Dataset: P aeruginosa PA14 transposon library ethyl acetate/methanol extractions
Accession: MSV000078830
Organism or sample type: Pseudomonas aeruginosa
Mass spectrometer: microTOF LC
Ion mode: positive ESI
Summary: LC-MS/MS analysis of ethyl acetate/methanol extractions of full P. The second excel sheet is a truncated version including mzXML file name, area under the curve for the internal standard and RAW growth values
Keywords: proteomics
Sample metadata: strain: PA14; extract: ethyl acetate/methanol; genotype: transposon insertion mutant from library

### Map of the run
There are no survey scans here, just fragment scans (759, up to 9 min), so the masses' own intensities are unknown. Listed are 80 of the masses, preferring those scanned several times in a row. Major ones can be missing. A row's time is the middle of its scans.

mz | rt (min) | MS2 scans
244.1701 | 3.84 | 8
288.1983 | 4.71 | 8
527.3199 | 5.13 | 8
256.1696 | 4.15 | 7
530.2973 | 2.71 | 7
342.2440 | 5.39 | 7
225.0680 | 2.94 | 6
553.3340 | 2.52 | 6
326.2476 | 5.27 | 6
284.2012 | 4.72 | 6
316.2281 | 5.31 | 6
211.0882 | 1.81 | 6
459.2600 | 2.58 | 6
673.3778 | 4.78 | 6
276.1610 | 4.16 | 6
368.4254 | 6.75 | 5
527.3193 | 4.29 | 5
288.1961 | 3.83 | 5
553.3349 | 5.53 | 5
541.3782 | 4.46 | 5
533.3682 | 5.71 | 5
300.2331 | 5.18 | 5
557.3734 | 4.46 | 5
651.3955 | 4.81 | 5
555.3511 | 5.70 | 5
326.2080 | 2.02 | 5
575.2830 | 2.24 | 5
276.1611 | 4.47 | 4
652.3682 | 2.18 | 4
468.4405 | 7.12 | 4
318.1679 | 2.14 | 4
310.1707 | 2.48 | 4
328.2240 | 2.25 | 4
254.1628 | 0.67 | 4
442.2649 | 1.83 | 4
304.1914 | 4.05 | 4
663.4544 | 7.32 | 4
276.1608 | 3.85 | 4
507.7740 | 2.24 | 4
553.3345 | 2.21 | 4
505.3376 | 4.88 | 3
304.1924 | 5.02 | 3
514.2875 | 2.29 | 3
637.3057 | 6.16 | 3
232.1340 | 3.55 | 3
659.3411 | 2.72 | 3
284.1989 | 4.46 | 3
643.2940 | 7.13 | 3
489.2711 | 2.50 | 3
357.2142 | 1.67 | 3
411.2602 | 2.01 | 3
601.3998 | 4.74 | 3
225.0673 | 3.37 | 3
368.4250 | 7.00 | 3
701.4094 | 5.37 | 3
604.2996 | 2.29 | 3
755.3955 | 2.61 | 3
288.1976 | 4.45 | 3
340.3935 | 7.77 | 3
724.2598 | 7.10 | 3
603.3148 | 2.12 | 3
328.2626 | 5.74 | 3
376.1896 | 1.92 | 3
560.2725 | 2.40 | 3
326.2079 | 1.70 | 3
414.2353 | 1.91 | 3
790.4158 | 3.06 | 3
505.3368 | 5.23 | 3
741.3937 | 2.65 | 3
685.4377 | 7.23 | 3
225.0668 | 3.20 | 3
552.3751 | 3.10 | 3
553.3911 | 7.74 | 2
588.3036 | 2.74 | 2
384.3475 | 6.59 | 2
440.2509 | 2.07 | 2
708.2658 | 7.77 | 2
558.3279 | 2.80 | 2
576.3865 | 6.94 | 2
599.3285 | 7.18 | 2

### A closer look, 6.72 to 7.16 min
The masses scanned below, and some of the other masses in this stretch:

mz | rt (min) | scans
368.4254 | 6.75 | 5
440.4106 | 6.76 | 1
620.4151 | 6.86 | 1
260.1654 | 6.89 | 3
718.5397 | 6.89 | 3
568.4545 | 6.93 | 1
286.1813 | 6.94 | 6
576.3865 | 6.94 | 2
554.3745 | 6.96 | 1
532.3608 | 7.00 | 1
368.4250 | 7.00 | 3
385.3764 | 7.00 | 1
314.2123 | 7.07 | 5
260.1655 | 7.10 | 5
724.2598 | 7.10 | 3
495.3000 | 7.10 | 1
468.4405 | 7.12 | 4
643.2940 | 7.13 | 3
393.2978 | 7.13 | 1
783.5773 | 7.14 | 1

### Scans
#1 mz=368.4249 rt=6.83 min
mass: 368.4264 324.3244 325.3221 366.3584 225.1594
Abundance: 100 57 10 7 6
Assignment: Tentative composition C25H54N+. A better scan would help confirm this.

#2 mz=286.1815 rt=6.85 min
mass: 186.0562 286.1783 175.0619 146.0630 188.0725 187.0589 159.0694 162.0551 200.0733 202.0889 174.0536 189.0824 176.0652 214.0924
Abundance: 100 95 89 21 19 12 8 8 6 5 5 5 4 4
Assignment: Probably not a sample metabolite as such: calcium adduct ion, CaC15H29NNa+.

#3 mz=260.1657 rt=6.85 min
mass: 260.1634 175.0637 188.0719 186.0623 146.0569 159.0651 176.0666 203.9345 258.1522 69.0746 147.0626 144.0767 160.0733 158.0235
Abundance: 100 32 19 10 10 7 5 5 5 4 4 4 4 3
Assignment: Tentative composition C16H22NO2+. A better scan would help confirm this.

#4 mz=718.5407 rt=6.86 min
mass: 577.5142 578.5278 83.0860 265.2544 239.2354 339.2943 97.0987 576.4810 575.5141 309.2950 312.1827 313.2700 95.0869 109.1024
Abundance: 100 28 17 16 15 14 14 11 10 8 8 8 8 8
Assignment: Neutral losses: C2H8NO4P to 577.5142. C39H77NO8P+; most likely C39H76NO8P as [M+H]+. No structure assigned. Class: Glycerophospholipids.

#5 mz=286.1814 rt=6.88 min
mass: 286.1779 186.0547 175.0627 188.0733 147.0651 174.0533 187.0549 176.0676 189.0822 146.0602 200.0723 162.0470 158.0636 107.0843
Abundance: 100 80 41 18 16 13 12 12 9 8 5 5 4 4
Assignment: Probably not a sample metabolite as such: calcium adduct ion, CaC15H29NNa+.

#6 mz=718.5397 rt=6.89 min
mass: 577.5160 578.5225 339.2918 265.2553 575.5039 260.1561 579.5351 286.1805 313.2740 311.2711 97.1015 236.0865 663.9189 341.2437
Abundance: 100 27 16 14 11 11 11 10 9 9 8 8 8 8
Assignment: Neutral losses: C2H8NO4P to 577.5160. C39H77NO8P+; most likely C39H76NO8P as [M+H]+. No structure assigned. Class: Glycerophospholipids.

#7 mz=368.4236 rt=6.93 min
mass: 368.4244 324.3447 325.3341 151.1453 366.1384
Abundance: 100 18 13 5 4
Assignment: Tentative composition C25H54N+.

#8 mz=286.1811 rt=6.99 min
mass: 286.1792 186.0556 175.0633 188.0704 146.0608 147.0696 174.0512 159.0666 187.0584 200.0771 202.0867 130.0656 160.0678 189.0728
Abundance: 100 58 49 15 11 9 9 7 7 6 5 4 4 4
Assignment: Probably not a sample metabolite as such: calcium adduct ion, CaC15H29NNa+.

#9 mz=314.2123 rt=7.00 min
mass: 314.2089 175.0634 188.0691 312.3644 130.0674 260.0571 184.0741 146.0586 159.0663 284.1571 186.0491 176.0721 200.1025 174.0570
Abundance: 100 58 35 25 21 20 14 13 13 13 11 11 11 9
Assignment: Assigned product ions: 188.0691 C11H10NO2+, 176.0721 C10H10NO2+, 146.0586 C9H8NO+. C20H28NO2+; most likely C20H27NO2 as [M+H]+. No structure assigned.

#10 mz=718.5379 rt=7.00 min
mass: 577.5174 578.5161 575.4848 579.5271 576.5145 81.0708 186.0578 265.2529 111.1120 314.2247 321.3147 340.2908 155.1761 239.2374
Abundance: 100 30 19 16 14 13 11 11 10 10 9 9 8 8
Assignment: Neutral losses: C2H8NO4P to 577.5174. Fragment formulas: 578.5161 C36H68NO4+, 81.0708 C6H9+. C39H77NO8P+; most likely C39H76NO8P as [M+H]+. No structure assigned. Class: Glycerophospholipids.

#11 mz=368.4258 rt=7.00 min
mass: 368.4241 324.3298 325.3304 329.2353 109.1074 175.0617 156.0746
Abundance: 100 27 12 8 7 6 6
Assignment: Tentative composition C25H54N+. A better scan would help confirm this.

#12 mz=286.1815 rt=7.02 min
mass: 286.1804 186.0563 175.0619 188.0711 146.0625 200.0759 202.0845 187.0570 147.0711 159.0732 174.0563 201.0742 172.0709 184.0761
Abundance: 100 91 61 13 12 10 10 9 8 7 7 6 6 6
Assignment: Probably not a sample metabolite as such: calcium adduct ion, CaC15H29NNa+.

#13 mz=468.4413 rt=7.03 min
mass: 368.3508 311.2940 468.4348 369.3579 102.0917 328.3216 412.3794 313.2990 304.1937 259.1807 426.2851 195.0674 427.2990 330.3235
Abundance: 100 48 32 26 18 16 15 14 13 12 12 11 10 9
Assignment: Neutral losses: C4H8 to 412.3794. [M+H]+ of C29H57NO3; a weak lead is CCCCCCCCCCCCCCCCCC(=O)OCCN1C(C)(C)CC(O)CC1(C)C or something close to it. Class: Fatty Acyls.

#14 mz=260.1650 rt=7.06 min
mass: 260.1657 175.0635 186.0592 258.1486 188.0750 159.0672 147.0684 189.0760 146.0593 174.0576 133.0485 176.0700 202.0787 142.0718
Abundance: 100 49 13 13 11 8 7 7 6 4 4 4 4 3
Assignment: Fragment formulas: 176.0700 C10H10NO2+, 146.0593 C9H8NO+. C16H22NO2+; most likely C16H21NO2 as [M+H]+. No structure assigned.
Ranked candidates for C16H21NO2 [M+H]+: 2-heptyl-3-hydroxy-4(1H)-Quinolone, CCCCCCCc1nc2ccccc2c(O)c1O: 0.38; other: 0.62

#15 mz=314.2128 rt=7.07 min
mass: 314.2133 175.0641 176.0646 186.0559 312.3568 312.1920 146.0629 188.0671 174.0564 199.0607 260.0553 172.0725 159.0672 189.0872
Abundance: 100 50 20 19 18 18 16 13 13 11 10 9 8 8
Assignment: Tentative composition C20H28NO2+. A better scan would help confirm this.

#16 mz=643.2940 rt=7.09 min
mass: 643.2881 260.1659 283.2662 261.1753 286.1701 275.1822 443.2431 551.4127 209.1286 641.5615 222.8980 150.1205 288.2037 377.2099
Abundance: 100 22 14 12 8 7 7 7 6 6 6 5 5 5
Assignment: Tentative composition C33H50NaO7P2+. Another ion of the same compound would help confirm this.

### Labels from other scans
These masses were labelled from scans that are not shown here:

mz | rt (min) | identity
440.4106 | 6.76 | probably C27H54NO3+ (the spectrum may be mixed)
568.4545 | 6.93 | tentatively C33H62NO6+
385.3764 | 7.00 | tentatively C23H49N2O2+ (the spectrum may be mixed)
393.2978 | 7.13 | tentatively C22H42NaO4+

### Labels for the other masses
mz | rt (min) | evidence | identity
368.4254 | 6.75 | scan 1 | tentatively C25H54N+
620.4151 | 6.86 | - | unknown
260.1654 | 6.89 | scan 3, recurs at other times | tentatively C16H22NO2+ (perhaps background, or a peak's tail)
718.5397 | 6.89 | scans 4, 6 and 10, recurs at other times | probably C39H76NO8P [M+H]+ (perhaps background, or a peak's tail)
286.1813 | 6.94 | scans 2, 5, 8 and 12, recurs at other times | probably a calcium adduct ion (perhaps background, or a peak's tail)
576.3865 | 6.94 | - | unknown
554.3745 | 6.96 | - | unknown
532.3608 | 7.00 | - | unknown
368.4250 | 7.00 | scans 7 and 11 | tentatively C25H54N+
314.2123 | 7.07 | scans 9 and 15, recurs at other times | probably C20H27NO2 [M+H]+ (perhaps background, or a peak's tail)
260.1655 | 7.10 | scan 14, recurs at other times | probably C16H21NO2 [M+H]+ (perhaps background, or a peak's tail)
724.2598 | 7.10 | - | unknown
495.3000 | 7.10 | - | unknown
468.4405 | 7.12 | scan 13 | tentatively CCCCCCCCCCCCCCCCCC(=O)OCCN1C(C)(C)CC(O)CC1(C)C or an isomer, C29H57NO3 [M+H]+, usually a lab contaminant
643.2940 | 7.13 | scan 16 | tentatively C33H50NaO7P2+
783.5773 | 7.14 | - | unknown